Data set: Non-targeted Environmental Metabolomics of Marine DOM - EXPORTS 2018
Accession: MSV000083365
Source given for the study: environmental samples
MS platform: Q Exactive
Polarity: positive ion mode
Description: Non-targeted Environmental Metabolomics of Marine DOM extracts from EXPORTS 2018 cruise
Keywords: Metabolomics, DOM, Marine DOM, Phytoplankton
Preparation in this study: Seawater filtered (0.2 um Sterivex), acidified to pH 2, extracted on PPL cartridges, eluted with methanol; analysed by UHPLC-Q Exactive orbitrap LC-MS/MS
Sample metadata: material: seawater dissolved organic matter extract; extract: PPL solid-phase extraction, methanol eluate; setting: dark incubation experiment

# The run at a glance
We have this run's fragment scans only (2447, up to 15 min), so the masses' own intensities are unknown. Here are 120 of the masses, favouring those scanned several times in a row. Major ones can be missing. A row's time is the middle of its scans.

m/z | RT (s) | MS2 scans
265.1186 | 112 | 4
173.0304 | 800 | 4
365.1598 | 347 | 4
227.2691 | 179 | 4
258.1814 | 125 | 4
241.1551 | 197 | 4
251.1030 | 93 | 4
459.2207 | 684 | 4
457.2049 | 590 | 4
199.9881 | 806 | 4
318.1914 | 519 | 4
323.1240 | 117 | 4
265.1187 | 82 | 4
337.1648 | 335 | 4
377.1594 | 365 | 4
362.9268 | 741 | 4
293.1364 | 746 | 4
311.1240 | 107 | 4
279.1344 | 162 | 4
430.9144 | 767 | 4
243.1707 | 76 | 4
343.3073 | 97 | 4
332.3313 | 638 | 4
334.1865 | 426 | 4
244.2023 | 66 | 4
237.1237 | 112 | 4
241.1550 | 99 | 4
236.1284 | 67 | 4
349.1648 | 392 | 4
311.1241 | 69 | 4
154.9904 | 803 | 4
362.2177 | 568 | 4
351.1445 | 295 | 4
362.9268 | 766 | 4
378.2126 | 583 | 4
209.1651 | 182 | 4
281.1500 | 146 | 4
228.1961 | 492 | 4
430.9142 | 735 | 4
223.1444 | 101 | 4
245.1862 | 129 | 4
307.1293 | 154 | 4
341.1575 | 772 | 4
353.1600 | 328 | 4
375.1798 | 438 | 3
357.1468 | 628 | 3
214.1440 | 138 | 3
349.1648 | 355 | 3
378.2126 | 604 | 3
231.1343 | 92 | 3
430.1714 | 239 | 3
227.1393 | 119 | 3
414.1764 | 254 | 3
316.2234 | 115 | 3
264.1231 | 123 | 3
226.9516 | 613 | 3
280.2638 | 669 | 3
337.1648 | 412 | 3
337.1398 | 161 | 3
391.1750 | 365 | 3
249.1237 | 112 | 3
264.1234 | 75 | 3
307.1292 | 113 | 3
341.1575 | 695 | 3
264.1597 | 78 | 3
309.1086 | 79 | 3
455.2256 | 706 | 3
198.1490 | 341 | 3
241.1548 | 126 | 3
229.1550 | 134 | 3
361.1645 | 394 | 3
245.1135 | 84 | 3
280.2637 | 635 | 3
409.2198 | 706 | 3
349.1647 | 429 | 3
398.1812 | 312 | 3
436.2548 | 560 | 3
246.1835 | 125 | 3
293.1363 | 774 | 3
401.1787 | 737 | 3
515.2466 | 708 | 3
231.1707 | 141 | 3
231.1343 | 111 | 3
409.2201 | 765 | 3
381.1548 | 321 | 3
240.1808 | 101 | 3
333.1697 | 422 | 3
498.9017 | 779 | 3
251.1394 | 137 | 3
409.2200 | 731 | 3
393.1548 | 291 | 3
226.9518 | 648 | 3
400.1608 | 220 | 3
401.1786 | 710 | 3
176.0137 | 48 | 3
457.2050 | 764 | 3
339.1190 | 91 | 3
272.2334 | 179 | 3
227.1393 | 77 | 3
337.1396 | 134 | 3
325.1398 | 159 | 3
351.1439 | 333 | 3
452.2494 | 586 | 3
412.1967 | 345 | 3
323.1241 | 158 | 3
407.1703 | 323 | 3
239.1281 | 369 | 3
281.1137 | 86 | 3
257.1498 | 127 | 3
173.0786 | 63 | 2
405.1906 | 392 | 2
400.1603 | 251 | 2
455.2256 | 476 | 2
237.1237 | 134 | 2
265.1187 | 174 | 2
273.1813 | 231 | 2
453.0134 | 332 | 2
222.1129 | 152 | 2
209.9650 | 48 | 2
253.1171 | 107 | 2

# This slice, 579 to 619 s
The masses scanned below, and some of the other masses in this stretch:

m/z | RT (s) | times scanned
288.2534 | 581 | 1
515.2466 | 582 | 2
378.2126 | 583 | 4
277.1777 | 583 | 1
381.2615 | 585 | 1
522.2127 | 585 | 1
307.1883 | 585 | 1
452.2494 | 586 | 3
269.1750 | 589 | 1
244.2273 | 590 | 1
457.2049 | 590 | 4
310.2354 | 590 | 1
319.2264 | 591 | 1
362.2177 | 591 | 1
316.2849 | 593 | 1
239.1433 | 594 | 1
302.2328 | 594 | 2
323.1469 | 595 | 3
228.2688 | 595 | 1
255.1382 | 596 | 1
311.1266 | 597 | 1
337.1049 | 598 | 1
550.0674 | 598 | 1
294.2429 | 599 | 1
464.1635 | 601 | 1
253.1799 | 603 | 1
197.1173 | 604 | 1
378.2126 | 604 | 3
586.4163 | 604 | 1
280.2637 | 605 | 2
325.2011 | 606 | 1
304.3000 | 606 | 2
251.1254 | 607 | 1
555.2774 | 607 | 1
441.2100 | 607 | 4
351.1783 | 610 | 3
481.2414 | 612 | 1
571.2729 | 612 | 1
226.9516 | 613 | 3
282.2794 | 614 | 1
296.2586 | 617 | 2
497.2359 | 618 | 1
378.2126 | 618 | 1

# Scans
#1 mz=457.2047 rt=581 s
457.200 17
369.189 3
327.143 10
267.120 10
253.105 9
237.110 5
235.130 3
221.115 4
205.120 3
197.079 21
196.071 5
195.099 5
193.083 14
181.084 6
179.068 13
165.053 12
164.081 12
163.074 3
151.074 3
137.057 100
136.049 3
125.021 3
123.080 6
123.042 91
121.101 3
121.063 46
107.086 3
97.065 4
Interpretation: Likely formula C20H34O10 ([M+Na]+, ion C20H34NaO10+). Confidence 0.85.
Fragment ions: 457.200: C20H34NaO10+ (precursor) | 327.143: C14H24NaO7+ | 267.120: C12H20NaO5+ | 253.105: C11H18NaO5+ | 237.110: C11H18NaO4+ | 197.079: C8H14NaO4+ | 195.099: C9H16NaO3+ | 193.083: C9H14NaO3+ | 181.084: C8H14NaO3+ | 179.068: C8H12NaO3+ | 165.053: C7H10NaO3+ | 137.057: C6H10NaO2+ | 123.042: C5H8NaO2+ | 121.063: C6H10NaO+ | 97.065: C6H9O+

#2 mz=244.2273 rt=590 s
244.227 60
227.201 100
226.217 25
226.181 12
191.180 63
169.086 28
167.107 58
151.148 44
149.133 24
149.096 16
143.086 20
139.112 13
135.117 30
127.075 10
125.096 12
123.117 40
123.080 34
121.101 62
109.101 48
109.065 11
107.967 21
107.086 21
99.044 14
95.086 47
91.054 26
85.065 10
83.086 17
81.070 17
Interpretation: The ion is C14H30NO2+. Confidence 1.00.
Fragment ions: 244.227: C14H30NO2+ (precursor) | 227.201: C14H27O2+ (NH3 lost) | 226.217: C14H28NO+ (H2O lost) | 191.180: C14H23+ (2 H2O + NH3 lost) | 151.148: C11H19+ | 149.133: C11H17+ | 127.075: C7H11O2+ | 125.096: C8H13O+ | 123.117: C9H15+ | 121.101: C9H13+ | 109.101: C8H13+ | 109.065: C7H9O+ | 107.086: C8H11+ | 99.044: C5H7O2+ | 95.086: C7H11+ | 91.054: C7H7+ | 85.065: C5H9O+ | 83.086: C6H11+ | 81.070: C6H9+

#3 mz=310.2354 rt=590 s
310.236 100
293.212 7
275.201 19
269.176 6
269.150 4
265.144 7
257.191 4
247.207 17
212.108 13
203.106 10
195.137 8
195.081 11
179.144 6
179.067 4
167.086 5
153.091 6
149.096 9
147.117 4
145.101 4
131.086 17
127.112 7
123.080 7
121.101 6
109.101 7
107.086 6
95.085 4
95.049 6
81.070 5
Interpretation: Tentative composition C16H33NNaO3+. Another ion of the same compound would help confirm this.

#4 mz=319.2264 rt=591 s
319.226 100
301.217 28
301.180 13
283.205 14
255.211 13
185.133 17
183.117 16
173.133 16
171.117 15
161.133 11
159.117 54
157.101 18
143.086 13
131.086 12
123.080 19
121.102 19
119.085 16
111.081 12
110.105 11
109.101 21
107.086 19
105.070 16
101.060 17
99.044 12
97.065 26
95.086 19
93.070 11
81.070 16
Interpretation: The ion is C20H31O3+. Confidence 0.99.
Fragment ions: 319.226: C20H31O3+ (precursor) | 301.217: C20H29O2+ (H2O lost) | 283.205: C20H27O+ (2 H2O lost) | 255.211: C19H27+ (CH2O2 + H2O lost) | 185.133: C14H17+ | 173.133: C13H17+ | 171.117: C13H15+ | 161.133: C12H17+ | 159.117: C12H15+ | 157.101: C12H13+ | 143.086: C11H11+ | 131.086: C10H11+ | 121.102: C9H13+ | 119.085: C9H11+ | 111.081: C7H11O+ | 109.101: C8H13+ | 107.086: C8H11+ | 105.070: C8H9+ | 101.060: C5H9O2+ | 99.044: C5H7O2+ | 97.065: C6H9O+ | 95.086: C7H11+ | 93.070: C7H9+ | 81.070: C6H9+

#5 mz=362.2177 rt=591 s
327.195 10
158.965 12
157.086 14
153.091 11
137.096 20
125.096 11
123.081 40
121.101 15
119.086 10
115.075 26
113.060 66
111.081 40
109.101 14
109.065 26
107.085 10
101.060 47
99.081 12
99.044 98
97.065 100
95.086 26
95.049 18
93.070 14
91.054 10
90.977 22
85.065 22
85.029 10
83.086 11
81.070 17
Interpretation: Likely formula C17H28O7 ([M+NH4]+, ion C17H32NO7+). Confidence 0.83.
Fragment ions: 157.086: C8H13O3+ | 153.091: C9H13O2+ | 137.096: C9H13O+ | 125.096: C8H13O+ | 121.101: C9H13+ | 119.086: C9H11+ | 115.075: C6H11O2+ | 113.060: C6H9O2+ | 111.081: C7H11O+ | 109.101: C8H13+ | 109.065: C7H9O+ | 107.085: C8H11+ | 101.060: C5H9O2+ | 99.081: C6H11O+ | 99.044: C5H7O2+ | 97.065: C6H9O+ | 95.086: C7H11+ | 95.049: C6H7O+ | 93.070: C7H9+ | 91.054: C7H7+ | 85.065: C5H9O+ | 85.029: C4H5O2+ | 83.086: C6H11+ | 81.070: C6H9+

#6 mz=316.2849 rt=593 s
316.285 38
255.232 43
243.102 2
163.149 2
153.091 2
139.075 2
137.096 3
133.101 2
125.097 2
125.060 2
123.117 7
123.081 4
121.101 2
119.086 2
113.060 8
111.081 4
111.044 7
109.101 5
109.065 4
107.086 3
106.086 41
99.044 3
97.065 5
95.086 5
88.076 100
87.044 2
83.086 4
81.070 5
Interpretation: Tentatively N,N-bis(2-hydroxyethyl)tetradecanamide, CCCCCCCCCCCCCC(=O)N(CCO)CCO or a related isomer (C18H37NO3, [M+H]+). Confidence 0.68. Class: Fatty Acyls.
Fragment ions: 316.285: C18H38NO3+ (precursor) | 255.232: C16H31O2+ (C2H7NO lost) | 123.117: C9H15+ | 113.060: C6H9O2+ | 111.044: C6H7O2+ | 109.101: C8H13+ | 106.086: C4H12NO2+ | 97.065: C6H9O+ | 95.086: C7H11+ | 88.076: C4H10NO+ | 83.086: C6H11+ | 81.070: C6H9+

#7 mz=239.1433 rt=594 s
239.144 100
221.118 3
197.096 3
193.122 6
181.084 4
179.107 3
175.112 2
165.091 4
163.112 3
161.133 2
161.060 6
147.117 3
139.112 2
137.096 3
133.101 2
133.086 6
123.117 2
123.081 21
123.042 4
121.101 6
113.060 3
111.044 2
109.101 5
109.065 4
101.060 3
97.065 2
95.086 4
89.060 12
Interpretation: Tentative composition C17H19O+. This spectrum alone may not be enough to confirm it. Confidence 0.65.
Fragment ions: 239.144: C17H19O+ (precursor) | 197.096: C14H13O+ (C3H6 lost) | 175.112: C12H15O+ (C5H4 lost) | 163.112: C11H15O+ (C6H4 lost) | 147.117: C11H15+ (C6H4O lost) | 139.112: C9H15O+ | 137.096: C9H13O+ | 133.101: C10H13+ | 123.117: C9H15+ | 121.101: C9H13+ | 109.101: C8H13+ | 109.065: C7H9O+ | 97.065: C6H9O+ | 95.086: C7H11+

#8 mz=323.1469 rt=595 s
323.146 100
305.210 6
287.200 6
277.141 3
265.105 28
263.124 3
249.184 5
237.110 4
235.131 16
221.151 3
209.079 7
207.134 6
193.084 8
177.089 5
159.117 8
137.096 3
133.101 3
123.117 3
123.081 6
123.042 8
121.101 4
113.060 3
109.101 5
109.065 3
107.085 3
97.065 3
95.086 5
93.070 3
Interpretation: Tentative composition C15H24NaO6+. Confidence 0.81.
Fragment ions: 323.146: C15H24NaO6+ (precursor) | 277.141: C14H22NaO4+ (CH2O2 lost) | 265.105: C12H18NaO5+ (C3H6O lost) | 237.110: C11H18NaO4+ (C4H6O2 lost) | 235.131: C12H20NaO3+ (C3H4O3 lost) | 221.151: C12H22NaO2+ | 209.079: C9H14NaO4+ | 193.084: C9H14NaO3+ | 177.089: C9H14NaO2+ | 159.117: C12H15+ | 137.096: C9H13O+ | 133.101: C10H13+ | 123.117: C9H15+ | 123.042: C5H8NaO2+ | 121.101: C9H13+ | 113.060: C6H9O2+ | 109.101: C8H13+ | 109.065: C7H9O+ | 107.085: C8H11+ | 97.065: C6H9O+ | 95.086: C7H11+ | 93.070: C7H9+

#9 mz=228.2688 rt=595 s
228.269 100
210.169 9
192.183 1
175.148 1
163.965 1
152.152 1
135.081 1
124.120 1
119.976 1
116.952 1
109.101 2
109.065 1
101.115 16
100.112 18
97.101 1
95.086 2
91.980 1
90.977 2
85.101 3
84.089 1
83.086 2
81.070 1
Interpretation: Tentative composition C15H34N+. This spectrum alone may not be enough to confirm it.

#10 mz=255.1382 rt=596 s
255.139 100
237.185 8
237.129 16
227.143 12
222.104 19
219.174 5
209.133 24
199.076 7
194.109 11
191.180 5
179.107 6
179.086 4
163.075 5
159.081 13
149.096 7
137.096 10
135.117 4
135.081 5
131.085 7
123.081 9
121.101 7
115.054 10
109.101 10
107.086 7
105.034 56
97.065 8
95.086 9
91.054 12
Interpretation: The ion is C17H19O2+. Confidence 1.00.
Fragment ions: 255.139: C17H19O2+ (precursor) | 227.143: C16H19O+ (CO lost) | 222.104: C16H14O+• | 209.133: C16H17+ (CH2O2 lost) | 199.076: C13H11O2+ (C4H8 lost) | 194.109: C15H14+• | 179.107: C11H15O2+ (C6H4 lost) | 179.086: C14H11+ (C3H8O2 lost) | 163.075: C10H11O2+ (C7H8 lost) | 159.081: C11H11O+ (C6H8O lost) | 149.096: C10H13O+ | 137.096: C9H13O+ | 135.117: C10H15+ | 135.081: C9H11O+ | 131.085: C10H11+ | 121.101: C9H13+ | 115.054: C9H7+ | 109.101: C8H13+ | 107.086: C8H11+ | 105.034: C7H5O+ | 97.065: C6H9O+ | 95.086: C7H11+ | 91.054: C7H7+

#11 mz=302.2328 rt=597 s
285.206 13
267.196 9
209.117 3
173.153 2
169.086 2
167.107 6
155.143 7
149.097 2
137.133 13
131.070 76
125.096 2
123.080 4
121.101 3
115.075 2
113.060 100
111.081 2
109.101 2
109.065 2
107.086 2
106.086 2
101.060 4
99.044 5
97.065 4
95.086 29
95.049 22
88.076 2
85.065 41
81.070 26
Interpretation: The ion is C16H32NO4+. Confidence 1.00.
Fragment ions: 285.206: C16H29O4+ (NH3 lost) | 267.196: C16H27O3+ (H2O + NH3 lost) | 155.143: C10H19O+ | 137.133: C10H17+ | 131.070: C6H11O3+ | 113.060: C6H9O2+ | 101.060: C5H9O2+ | 99.044: C5H7O2+ | 95.086: C7H11+ | 95.049: C6H7O+ | 85.065: C5H9O+ | 81.070: C6H9+

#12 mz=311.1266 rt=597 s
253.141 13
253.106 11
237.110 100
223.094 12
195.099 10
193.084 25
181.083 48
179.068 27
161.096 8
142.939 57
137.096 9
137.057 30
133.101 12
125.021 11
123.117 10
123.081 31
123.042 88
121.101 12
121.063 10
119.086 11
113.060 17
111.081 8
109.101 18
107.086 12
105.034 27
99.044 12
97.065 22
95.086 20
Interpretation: Low-mass fragments fit 137.096 C9H13O+, 133.101 C10H13+, 123.117 C9H15+, 121.101 C9H13+, 119.086 C9H11+, 113.060 C6H9O2+, 111.081 C7H11O+, 109.101 C8H13+, 107.086 C8H11+, 99.044 C5H7O2+, 97.065 C6H9O+, 95.086 C7H11+.

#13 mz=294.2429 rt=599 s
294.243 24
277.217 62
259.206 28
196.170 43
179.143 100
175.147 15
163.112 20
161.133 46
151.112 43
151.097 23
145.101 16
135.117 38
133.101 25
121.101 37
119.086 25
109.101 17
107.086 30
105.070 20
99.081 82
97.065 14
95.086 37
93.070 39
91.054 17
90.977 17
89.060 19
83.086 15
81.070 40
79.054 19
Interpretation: The ion is C18H32NO2+. Confidence 0.99.
Fragment ions: 294.243: C18H32NO2+ (precursor) | 277.217: C18H29O2+ (NH3 lost) | 259.206: C18H27O+ (H2O + NH3 lost) | 196.170: C12H22NO+ (C6H10O lost) | 179.143: C12H19O+ | 163.112: C11H15O+ | 161.133: C12H17+ | 151.112: C10H15O+ | 145.101: C11H13+ | 135.117: C10H15+ | 133.101: C10H13+ | 121.101: C9H13+ | 119.086: C9H11+ | 109.101: C8H13+ | 107.086: C8H11+ | 105.070: C8H9+ | 99.081: C6H11O+ | 97.065: C6H9O+ | 95.086: C7H11+ | 93.070: C7H9+ | 91.054: C7H7+ | 83.086: C6H11+ | 81.070: C6H9+ | 79.054: C6H7+

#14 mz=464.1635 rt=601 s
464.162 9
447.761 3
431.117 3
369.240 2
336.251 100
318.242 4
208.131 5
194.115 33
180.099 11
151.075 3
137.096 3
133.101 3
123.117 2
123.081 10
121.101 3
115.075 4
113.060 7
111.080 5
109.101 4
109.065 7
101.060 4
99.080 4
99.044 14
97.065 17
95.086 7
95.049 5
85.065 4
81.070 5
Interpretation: Low-mass fragments fit 113.060 C6H9O2+, 109.065 C7H9O+, 99.044 C5H7O2+, 97.065 C6H9O+, 95.086 C7H11+.

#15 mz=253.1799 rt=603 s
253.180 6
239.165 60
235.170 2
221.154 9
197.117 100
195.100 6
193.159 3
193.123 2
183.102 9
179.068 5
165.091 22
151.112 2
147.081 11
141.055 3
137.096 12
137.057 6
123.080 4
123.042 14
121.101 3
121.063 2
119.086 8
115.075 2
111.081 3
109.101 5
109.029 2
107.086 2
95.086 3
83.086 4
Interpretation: The ion is C15H25O3+. Confidence 1.00.
Fragment ions: 253.180: C15H25O3+ (precursor) | 239.165: C14H23O3+ (CH2 lost) | 221.154: C14H21O2+ (CH4O lost) | 197.117: C11H17O3+ (C4H8 lost) | 183.102: C10H15O3+ (C5H10 lost) | 165.091: C10H13O2+ (C5H12O lost) | 137.096: C9H13O+ | 119.086: C9H11+ | 109.101: C8H13+ | 83.086: C6H11+

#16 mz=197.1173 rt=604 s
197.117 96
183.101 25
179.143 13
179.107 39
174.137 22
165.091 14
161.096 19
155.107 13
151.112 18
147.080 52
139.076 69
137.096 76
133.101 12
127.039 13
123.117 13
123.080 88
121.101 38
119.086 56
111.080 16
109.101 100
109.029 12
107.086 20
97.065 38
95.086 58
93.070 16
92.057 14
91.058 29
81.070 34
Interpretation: The ion is C11H17O3+. Confidence 0.99.
Fragment ions: 197.117: C11H17O3+ (precursor) | 183.101: C10H15O3+ (CH2 lost) | 179.107: C11H15O2+ (H2O lost) | 165.091: C10H13O2+ (CH4O lost) | 161.096: C11H13O+ (2 H2O lost) | 155.107: C9H15O2+ (C2H2O lost) | 151.112: C10H15O+ (CH2O2 lost) | 147.080: C10H11O+ | 139.076: C8H11O2+ (C3H6O lost) | 137.096: C9H13O+ (C2H4O2 lost) | 133.101: C10H13+ (CH2O2 + H2O lost) | 127.039: C6H7O3+ (C5H10 lost) | 123.117: C9H15+ (C2H2O3 lost) | 121.101: C9H13+ (C2H4O3 lost) | 119.086: C9H11+ (C2H6O3 lost) | 111.080: C7H11O+ (C4H6O2 lost) | 109.101: C8H13+ (C3H4O3 lost) | 109.029: C6H5O2+ (C5H12O lost) | 107.086: C8H11+ (C3H6O3 lost) | 97.065: C6H9O+ | 95.086: C7H11+ | 93.070: C7H9+ | 81.070: C6H9+

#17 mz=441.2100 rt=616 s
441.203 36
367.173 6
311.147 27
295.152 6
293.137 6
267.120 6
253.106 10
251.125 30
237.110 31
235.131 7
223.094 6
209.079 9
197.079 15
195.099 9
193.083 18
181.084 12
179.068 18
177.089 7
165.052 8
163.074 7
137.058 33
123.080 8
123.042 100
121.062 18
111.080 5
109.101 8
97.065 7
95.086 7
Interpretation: Likely formula C20H34O9 ([M+Na]+, ion C20H34NaO9+). Confidence 0.87.
Fragment ions: 367.173: C17H28NaO7+ (C3H6O2 lost) | 311.147: C14H24NaO6+ | 295.152: C14H24NaO5+ | 293.137: C14H22NaO5+ | 267.120: C12H20NaO5+ | 251.125: C12H20NaO4+ | 237.110: C11H18NaO4+ | 235.131: C12H20NaO3+ | 223.094: C10H16NaO4+ | 209.079: C9H14NaO4+ | 197.079: C8H14NaO4+ | 195.099: C9H16NaO3+ | 193.083: C9H14NaO3+ | 181.084: C8H14NaO3+ | 179.068: C8H12NaO3+ | 177.089: C9H14NaO2+ | 165.052: C7H10NaO3+ | 163.074: C8H12NaO2+ | 137.058: C6H10NaO2+ | 123.042: C5H8NaO2+ | 121.062: C6H10NaO+ | 111.080: C7H11O+ | 109.101: C8H13+ | 97.065: C6H9O+ | 95.086: C7H11+

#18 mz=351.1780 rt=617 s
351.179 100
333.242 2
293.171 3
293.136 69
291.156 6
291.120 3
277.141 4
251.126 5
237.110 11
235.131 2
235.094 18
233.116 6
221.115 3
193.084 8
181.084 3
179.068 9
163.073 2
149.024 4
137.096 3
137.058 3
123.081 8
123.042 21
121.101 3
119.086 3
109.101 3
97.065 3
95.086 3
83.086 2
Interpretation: Likely formula C17H28O6 ([M+Na]+, ion C17H28NaO6+). Confidence 0.85.
Fragment ions: 351.179: C17H28NaO6+ (precursor) | 293.136: C14H22NaO5+ (C3H6O lost) | 291.156: C15H24NaO4+ (C2H4O2 lost) | 291.120: C14H20NaO5+ (C3H8O lost) | 277.141: C14H22NaO4+ (C3H6O2 lost) | 251.126: C12H20NaO4+ | 237.110: C11H18NaO4+ | 235.094: C11H16NaO4+ | 233.116: C12H18NaO3+ | 193.084: C9H14NaO3+ | 179.068: C8H12NaO3+ | 149.024: C8H5O3+ | 137.058: C6H10NaO2+ | 123.042: C5H8NaO2+ | 121.101: C9H13+ | 119.086: C9H11+ | 97.065: C6H9O+ | 95.086: C7H11+

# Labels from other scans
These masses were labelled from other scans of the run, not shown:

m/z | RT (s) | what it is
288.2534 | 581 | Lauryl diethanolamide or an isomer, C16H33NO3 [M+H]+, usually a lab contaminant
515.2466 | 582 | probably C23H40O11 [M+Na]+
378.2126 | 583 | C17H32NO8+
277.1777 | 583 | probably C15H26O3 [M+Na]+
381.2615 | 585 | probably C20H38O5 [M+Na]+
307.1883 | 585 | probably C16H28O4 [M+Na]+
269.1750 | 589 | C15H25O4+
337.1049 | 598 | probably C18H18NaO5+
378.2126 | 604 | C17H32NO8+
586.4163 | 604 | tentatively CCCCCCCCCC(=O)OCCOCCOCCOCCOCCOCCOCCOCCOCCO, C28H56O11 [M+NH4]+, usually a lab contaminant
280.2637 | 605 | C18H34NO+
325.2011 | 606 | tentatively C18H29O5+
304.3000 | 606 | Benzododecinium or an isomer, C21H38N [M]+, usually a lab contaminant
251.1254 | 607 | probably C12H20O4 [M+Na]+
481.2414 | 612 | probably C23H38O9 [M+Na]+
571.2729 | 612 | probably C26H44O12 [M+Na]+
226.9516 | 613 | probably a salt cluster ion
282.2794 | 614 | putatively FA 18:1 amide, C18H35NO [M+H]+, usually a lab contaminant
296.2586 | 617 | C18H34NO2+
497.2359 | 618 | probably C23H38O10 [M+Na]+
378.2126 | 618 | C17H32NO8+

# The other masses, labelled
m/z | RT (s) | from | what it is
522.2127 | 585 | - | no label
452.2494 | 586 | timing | probably [M+NH4]+ of the molecule that gives 457.2049 (C20H34O10)
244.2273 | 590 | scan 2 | C14H30NO2+
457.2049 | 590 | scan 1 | probably C20H34O10 [M+Na]+
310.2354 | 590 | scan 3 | tentatively C16H33NNaO3+
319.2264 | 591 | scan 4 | C20H31O3+
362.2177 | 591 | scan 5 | probably C17H28O7 [M+NH4]+
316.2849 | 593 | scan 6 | tentatively N,N-bis(2-hydroxyethyl)tetradecanamide or an isomer, C18H37NO3 [M+H]+, usually a lab contaminant
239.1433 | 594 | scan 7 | tentatively C17H19O+
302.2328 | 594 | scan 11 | C16H32NO4+
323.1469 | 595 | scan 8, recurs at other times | tentatively C15H24NaO6+ (perhaps background, or a peak's tail)
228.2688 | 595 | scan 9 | tentatively C15H34N+
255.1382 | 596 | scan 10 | C17H19O2+
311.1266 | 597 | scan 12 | no label
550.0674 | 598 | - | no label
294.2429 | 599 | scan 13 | C18H32NO2+
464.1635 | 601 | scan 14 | no label
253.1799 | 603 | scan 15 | C15H25O3+
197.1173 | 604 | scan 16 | C11H17O3+
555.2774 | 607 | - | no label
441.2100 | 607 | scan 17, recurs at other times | probably C20H34O9 [M+Na]+ (perhaps background, or a peak's tail)
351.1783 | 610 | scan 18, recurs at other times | probably C17H28O6 [M+Na]+ (perhaps background, or a peak's tail)

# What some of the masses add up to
- At 590 s, 2 masses probably come from one molecule, C20H34O10: 457.2049 [M+Na]+ and 452.2494 [M+NH4]+.